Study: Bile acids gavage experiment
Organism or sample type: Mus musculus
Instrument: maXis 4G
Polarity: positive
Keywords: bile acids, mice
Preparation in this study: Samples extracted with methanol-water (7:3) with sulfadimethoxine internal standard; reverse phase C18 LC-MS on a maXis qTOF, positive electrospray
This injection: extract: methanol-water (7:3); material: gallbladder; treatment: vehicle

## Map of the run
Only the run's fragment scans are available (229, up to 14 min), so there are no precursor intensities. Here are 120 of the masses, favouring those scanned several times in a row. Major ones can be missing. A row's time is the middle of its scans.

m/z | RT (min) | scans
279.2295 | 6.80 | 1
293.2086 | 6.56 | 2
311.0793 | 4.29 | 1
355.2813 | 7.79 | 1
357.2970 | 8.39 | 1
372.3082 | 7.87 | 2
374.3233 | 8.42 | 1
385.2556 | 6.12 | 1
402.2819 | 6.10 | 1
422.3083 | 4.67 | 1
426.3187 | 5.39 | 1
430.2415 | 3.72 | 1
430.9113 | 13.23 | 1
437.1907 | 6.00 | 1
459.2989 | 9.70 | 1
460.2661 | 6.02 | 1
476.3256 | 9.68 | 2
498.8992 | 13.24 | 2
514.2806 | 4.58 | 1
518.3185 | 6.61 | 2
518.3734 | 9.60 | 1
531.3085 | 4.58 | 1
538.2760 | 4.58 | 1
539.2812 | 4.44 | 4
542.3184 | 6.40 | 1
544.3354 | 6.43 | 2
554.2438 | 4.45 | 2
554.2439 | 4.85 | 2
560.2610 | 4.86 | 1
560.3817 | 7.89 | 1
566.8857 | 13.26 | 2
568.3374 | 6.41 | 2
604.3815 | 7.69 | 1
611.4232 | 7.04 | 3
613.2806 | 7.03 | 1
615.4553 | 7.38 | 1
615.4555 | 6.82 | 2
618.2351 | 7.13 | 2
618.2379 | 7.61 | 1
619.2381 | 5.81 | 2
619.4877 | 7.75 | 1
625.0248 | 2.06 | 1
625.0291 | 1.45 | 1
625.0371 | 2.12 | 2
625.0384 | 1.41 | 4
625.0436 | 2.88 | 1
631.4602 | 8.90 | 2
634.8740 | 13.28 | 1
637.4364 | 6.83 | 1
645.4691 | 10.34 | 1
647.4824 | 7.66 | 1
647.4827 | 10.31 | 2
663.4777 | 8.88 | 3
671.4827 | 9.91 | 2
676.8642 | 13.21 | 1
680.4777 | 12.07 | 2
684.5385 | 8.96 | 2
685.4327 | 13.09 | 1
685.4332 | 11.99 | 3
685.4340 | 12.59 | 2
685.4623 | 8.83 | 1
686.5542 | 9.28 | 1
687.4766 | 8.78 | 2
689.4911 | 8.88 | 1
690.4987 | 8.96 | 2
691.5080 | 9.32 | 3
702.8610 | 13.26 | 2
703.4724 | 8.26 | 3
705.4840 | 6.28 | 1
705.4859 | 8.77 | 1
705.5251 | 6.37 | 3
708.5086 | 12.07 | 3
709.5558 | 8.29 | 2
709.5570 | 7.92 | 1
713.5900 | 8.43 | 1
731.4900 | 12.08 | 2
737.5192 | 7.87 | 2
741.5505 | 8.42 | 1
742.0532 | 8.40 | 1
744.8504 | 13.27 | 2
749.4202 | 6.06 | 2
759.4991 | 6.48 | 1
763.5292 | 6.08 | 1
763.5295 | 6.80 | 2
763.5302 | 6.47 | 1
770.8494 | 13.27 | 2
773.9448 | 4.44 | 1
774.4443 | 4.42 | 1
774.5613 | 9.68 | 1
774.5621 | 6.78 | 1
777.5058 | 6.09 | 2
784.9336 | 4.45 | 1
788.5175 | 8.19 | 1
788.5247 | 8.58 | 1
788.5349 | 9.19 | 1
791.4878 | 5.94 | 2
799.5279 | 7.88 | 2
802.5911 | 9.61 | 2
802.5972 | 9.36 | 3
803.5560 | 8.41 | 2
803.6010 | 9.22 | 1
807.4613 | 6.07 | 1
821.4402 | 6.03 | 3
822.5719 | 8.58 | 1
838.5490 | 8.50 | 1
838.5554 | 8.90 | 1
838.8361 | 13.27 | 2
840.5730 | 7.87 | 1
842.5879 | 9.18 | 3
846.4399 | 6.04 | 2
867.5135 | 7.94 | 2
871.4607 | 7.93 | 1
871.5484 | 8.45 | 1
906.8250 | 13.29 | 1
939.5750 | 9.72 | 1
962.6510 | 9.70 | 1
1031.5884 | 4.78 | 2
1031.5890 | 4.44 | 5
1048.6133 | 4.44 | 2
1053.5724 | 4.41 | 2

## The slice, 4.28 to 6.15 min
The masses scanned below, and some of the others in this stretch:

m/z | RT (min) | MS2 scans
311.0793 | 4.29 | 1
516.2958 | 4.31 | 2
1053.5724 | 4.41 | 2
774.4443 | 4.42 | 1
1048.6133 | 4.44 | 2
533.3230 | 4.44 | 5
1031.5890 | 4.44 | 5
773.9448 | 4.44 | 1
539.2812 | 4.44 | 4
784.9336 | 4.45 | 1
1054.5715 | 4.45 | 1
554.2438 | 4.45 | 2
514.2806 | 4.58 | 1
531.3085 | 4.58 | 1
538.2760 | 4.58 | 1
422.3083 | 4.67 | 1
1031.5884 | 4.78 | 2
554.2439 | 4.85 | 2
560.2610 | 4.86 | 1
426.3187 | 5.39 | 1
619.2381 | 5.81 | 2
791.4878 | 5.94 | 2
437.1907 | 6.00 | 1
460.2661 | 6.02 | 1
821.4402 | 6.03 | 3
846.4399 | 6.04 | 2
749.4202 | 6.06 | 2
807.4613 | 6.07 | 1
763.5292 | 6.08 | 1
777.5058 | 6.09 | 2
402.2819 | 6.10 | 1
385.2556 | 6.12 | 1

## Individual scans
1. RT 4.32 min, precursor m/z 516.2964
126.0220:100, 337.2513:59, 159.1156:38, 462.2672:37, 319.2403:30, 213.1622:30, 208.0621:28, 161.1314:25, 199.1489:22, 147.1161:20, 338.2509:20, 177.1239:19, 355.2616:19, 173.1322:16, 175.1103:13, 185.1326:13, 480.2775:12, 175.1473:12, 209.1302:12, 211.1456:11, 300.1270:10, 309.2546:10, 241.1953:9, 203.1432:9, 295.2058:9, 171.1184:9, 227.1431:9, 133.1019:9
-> Likely formula C26H45NO7S ([M+H]+, ion C26H46NO7S+). Class: Steroids and steroid derivatives.
Peak assignments: m/z 126.0220 C2H8NO3S+; m/z 133.1019 C10H13+; m/z 147.1161 C11H15+; m/z 171.1184 C13H15+; m/z 173.1322 C13H17+; m/z 175.1473 C13H19+; m/z 185.1326 C14H17+; m/z 199.1489 C15H19+; m/z 203.1432 C14H19O+; m/z 208.0621 C10H10NO4+; m/z 227.1431 C16H19O+; m/z 241.1953 C18H25+; m/z 300.1270 C14H22NO4S+; m/z 319.2403 C24H31+; m/z 337.2513 C24H33O+; m/z 355.2616 C24H35O2+; m/z 462.2672 C26H40NO4S+ (loss of 3 H2O); m/z 480.2775 C26H42NO5S+ (loss of 2 H2O)

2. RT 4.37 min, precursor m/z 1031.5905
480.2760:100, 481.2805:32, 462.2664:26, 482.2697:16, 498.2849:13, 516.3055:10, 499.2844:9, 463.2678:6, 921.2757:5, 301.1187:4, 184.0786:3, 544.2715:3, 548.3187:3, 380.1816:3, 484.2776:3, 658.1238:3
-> Ion formula C52H91N2O14S2+; adduct and structure open. Class: Steroids and steroid derivatives.

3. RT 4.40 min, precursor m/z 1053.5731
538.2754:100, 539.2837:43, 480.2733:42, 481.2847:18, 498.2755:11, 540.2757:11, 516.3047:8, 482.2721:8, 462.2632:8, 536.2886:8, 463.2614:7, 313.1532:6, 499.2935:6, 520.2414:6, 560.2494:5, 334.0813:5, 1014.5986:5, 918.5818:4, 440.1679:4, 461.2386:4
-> Ion formula C52H90N2NaO14S2+; adduct and structure open. A better scan would help confirm this. Some main peaks are unassigned, so the spectrum may be mixed.

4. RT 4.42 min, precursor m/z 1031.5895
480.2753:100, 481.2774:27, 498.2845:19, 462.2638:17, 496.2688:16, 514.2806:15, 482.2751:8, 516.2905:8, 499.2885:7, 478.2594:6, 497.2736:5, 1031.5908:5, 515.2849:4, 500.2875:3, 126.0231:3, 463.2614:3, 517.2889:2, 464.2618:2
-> Ion formula C52H91N2O14S2+; adduct and structure open. Class: Steroids and steroid derivatives.
Peak assignments: m/z 462.2638 C29H36NO4+

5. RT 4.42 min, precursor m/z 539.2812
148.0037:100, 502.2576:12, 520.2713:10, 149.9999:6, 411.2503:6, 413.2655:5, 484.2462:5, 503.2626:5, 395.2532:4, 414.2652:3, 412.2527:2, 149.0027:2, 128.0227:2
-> Likely Taurocholic acid, CC(CCC(=O)NCCS(=O)(=O)O)C1CCC2C3C(O)CC4CC(O)CCC4(C)C3CC(O)C12C or a close isomer (C26H45NO7S, [M+Na]+). Class: Steroids and steroid derivatives. What was isolated is the M+1 isotope of that ion.

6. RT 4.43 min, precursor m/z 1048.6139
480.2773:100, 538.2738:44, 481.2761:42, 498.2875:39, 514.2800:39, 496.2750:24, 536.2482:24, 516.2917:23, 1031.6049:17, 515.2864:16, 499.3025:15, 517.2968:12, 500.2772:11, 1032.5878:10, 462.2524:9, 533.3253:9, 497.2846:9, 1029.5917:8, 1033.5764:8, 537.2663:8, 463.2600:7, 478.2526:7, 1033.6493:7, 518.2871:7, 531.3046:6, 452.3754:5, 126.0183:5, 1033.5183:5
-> Ion formula C52H94N3O14S2+; adduct and structure open. Another ion of the same compound would help confirm this.
Peak assignments: m/z 126.0183 C5H4NO3+; m/z 452.3754 C27H50NO4+; m/z 1032.5878 C51H90N3O14S2+ (loss of CH4)

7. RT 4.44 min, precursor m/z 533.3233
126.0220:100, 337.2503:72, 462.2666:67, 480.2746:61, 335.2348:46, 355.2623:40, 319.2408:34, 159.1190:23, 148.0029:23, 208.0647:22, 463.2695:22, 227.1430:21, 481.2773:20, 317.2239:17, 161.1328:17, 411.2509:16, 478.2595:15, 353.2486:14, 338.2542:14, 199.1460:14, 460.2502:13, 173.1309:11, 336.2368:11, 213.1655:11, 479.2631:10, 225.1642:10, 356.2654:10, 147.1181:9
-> [M+NH4]+ of C26H45NO7S; best candidate, uncertain: taurohyocholic acid, CC(CCC(=O)NCCS(=O)(=O)O)C1CCC2C3C(O)C(O)C4CC(O)CCC4(C)C3CCC12C. Class: Steroids and steroid derivatives.
Peak assignments: m/z 126.0220 C2H8NO3S+; m/z 147.1181 C11H15+; m/z 161.1328 C12H17+; m/z 199.1460 C10H19N2O2+; m/z 208.0647 C7H14NO4S+; m/z 213.1655 C16H21+; m/z 225.1642 C17H21+; m/z 227.1430 C16H19O+; m/z 317.2239 C16H33N2O2S+; m/z 460.2502 C23H40O7S+•; m/z 462.2666 C26H40NO4S+
Structure candidates for C26H45NO7S [M+NH4]+, most likely first: taurohyocholic acid, CC(CCC(=O)NCCS(=O)(=O)O)C1CCC2C3C(O)C(O)C4CC(O)CCC4(C)C3CCC12C: 0.65; CC(CCC(=O)NCCS(=O)(=O)O)C1CCC2C3(O)CCC4CC(O)CCC4(C)C3CC(O)C12C: 0.05; something else: 0.30

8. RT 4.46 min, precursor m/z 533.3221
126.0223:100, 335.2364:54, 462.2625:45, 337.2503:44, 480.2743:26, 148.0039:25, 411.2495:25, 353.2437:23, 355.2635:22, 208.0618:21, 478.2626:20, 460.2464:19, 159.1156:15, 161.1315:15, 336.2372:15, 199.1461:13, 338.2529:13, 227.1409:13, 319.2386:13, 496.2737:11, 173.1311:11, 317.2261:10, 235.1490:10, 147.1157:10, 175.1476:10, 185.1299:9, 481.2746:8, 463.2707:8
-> [M+NH4]+ of C26H45NO7S; a weak lead is taurohyocholic acid, CC(CCC(=O)NCCS(=O)(=O)O)C1CCC2C3C(O)C(O)C4CC(O)CCC4(C)C3CCC12C or something close to it. Class: Steroids and steroid derivatives.
Peak assignments: m/z 126.0223 C2H8NO3S+; m/z 161.1315 C12H17+; m/z 175.1476 C13H19+; m/z 185.1299 C9H17N2O2+; m/z 208.0618 C10H10NO4+; m/z 227.1409 C11H19N2O3+; m/z 317.2261 C16H33N2O2S+; m/z 319.2386 C19H31N2O2+; m/z 353.2437 C19H33N2O4+; m/z 355.2635 C24H35O2+; m/z 411.2495 C21H35N2O6+; m/z 460.2464 C23H40O7S+•; m/z 463.2707 C23H43O7S+ (loss of C3H6N2); m/z 481.2746 C25H41N2O5S+
Structure candidates for C26H45NO7S [M+NH4]+, most likely first: taurohyocholic acid, CC(CCC(=O)NCCS(=O)(=O)O)C1CCC2C3C(O)C(O)C4CC(O)CCC4(C)C3CCC12C: 0.34; CC(CCC(=O)NCCS(=O)(=O)O)C1CCC2C3(O)CCC4CC(O)CCC4(C)C3CC(O)C12C: 0.11; Taurocholic acid, CC(CCC(=O)NCCS(=O)(=O)O)C1CCC2C3C(O)CC4CC(O)CCC4(C)C3CC(O)C12C: 0.05; CC(CCC(=O)NCCS(=O)(=O)O)C1CCC2C3C(O)CC4CC(O)CCC4(C)C3(O)CCC12C: 0.05; CC(CCC(=O)NCCS(=O)(=O)O)C1CCC2(O)C3C(O)CC4CC(O)CCC4(C)C3CCC12C: 0.05; something else: 0.40

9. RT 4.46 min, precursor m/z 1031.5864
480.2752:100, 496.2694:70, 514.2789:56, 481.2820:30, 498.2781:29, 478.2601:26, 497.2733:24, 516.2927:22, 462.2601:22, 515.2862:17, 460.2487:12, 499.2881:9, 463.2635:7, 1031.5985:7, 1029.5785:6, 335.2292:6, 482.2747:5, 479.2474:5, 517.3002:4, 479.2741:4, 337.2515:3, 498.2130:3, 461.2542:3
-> Ion formula C52H91N2O14S2+; adduct and structure open. Class: Steroids and steroid derivatives.
Peak assignments: m/z 498.2781 C36H36NO+; m/z 1031.5985 C52H91N2O14S2+ (precursor)

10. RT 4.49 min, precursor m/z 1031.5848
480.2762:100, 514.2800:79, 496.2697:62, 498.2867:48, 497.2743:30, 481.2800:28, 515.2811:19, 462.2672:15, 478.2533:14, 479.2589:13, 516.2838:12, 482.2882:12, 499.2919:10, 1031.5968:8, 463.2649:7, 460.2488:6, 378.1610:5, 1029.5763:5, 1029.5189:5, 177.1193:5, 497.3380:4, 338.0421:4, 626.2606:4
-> Ion formula C52H91N2O14S2+; adduct and structure open. Class: Steroids and steroid derivatives.

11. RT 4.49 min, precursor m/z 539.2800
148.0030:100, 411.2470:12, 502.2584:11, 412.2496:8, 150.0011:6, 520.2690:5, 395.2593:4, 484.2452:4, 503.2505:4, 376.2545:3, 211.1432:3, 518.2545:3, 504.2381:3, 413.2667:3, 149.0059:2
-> Tentative composition C26H45NNaO7S+. What was isolated is the M+1 isotope of that ion.

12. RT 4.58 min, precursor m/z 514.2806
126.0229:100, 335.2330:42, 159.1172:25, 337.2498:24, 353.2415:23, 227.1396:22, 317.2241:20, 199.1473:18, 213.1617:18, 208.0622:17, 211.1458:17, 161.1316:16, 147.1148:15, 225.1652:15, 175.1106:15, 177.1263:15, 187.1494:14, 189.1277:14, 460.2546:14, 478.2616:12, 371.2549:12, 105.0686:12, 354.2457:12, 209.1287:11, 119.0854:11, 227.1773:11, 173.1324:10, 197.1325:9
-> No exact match. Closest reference: taurohyocholic acid, CC(CCC(=O)NCCS(=O)(=O)O)C1CCC2C3C(O)C(O)C4CC(O)CCC4(C)C3CCC12C ([M+H-H2O]+ 498.2884), shifted by +15.9949 (+O). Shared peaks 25, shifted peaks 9. That gives C26H44NO7S+. The link is tentative.
Peak assignments: m/z 126.0229 C2H8NO3S+; m/z 159.1172 C12H15+; m/z 161.1316 C12H17+; m/z 173.1324 C13H17+; m/z 177.1263 C12H17O+; m/z 187.1494 C14H19+; m/z 189.1277 C13H17O+; m/z 197.1325 C15H17+; m/z 199.1473 C15H19+; m/z 208.0622 C10H10NO4+; m/z 225.1652 C17H21+; m/z 478.2616 C26H40NO5S+ (loss of 2 H2O)

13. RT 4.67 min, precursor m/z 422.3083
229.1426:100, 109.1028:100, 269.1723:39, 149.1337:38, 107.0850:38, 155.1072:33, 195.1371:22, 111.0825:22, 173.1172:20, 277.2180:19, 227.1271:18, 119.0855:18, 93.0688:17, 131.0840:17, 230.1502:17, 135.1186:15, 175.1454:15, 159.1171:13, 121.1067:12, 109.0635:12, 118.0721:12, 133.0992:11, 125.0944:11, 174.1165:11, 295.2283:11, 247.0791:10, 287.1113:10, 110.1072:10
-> Tentatively the lipid MG 18:1;O3 (C21H40O7, [M+NH4]+).
Peak assignments: m/z 93.0688 C7H9+; m/z 107.0850 C8H11+; m/z 119.0855 C9H11+; m/z 149.1337 C11H17+; m/z 155.1072 C9H15O2+; m/z 159.1171 C12H15+; m/z 173.1172 C9H17O3+; m/z 195.1371 C12H19O2+; m/z 227.1271 C12H19O4+; m/z 229.1426 C12H21O4+; m/z 277.2180 C18H29O2+; m/z 295.2283 C18H31O3+

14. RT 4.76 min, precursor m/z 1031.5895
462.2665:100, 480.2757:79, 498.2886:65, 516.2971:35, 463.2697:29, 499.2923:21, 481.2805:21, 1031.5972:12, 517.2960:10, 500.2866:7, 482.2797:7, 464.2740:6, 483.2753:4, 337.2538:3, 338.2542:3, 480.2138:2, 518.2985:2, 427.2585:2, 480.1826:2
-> Ion formula C52H91N2O14S2+; adduct and structure open. Class: Steroids and steroid derivatives.

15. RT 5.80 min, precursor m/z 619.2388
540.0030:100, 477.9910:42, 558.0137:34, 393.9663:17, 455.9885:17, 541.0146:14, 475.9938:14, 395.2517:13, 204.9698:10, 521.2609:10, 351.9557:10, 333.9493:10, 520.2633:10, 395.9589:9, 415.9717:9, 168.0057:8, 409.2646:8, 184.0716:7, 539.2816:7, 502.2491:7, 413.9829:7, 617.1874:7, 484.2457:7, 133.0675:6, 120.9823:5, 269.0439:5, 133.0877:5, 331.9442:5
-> Tentative composition C26H45NNaO10S2+. What was isolated is the M+1 isotope of that ion.

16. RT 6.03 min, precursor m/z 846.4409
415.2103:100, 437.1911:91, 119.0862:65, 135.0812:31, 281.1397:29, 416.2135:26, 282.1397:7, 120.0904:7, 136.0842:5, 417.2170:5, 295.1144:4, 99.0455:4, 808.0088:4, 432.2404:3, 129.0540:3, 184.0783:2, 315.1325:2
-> Tentative composition C48H64NO12+. Another ion of the same compound would help confirm this.
Peak assignments: m/z 119.0862 C9H11+; m/z 135.0812 C9H11O+; m/z 281.1397 C15H21O5+; m/z 295.1144 C22H15O+; m/z 415.2103 C24H31O6+; m/z 437.1911 C33H25O+

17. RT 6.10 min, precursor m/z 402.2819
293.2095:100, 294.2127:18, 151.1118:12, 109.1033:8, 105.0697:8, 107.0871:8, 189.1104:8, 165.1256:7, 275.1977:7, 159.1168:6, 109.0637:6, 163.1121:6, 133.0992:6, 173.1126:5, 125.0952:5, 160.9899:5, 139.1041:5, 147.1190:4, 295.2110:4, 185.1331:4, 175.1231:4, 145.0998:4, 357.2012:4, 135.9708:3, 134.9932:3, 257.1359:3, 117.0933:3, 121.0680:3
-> Tentative composition C21H40NO6+.
Peak assignments: m/z 105.0697 C8H9+; m/z 125.0952 C8H13O+; m/z 151.1118 C10H15O+; m/z 159.1168 C12H15+; m/z 163.1121 C11H15O+; m/z 293.2095 C18H29O3+

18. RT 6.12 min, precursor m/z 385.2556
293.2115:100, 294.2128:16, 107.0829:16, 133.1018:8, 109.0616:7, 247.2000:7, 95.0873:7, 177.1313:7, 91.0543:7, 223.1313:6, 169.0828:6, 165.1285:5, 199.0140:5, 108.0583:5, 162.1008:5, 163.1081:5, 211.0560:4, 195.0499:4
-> Tentative composition C21H37O6+.
Peak assignments: m/z 91.0543 C7H7+; m/z 133.1018 C10H13+; m/z 165.1285 C11H17O+; m/z 293.2115 C18H29O3+ (loss of C3H8O3)

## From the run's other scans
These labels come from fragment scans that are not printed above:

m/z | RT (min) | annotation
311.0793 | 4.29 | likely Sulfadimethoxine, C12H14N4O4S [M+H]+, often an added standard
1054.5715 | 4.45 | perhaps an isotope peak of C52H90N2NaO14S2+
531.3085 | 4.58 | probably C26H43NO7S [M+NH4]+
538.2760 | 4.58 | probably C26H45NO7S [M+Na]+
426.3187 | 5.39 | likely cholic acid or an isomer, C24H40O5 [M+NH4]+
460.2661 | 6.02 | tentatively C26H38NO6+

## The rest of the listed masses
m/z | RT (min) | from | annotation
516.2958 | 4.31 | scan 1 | probably C26H45NO7S [M+H]+
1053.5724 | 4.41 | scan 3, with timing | probably [2M+Na]+ of the molecule that gives 533.3230 (tentatively taurohyocholic acid)
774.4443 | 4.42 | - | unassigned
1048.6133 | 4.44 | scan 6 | probably C52H94N3O14S2+
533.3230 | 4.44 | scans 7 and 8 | tentatively taurohyocholic acid, C26H45NO7S [M+NH4]+
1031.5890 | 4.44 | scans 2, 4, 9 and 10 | C52H91N2O14S2+
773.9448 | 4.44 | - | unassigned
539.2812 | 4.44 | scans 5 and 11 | perhaps an isotope peak of C26H45NNaO7S+
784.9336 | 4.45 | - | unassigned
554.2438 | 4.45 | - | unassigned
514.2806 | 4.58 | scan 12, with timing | probably [M+H]+ of the molecule that gives 531.3085 (C26H43NO7S)
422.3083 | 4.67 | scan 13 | tentatively MG 18:1;O3, C21H40O7 [M+NH4]+
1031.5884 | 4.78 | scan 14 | C52H91N2O14S2+
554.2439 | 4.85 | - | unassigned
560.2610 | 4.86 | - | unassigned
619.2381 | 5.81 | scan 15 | perhaps an isotope peak of C26H45NNaO10S2+
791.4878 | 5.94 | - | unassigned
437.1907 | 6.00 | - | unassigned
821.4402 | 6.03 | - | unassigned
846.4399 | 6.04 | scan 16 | tentatively C48H64NO12+
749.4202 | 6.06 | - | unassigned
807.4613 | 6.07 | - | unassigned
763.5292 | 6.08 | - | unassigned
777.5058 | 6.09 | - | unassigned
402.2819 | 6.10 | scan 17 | tentatively C21H40NO6+
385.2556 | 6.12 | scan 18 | tentatively C21H37O6+

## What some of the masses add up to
- At 4.44 min, 2 masses probably come from one molecule, tentatively taurohyocholic acid (C26H45NO7S): 533.3230 [M+NH4]+ and 1053.5724 [2M+Na]+.
- At 4.58 min, 2 masses probably come from one molecule, C26H43NO7S: 531.3085 [M+NH4]+ and 514.2806 [M+H]+.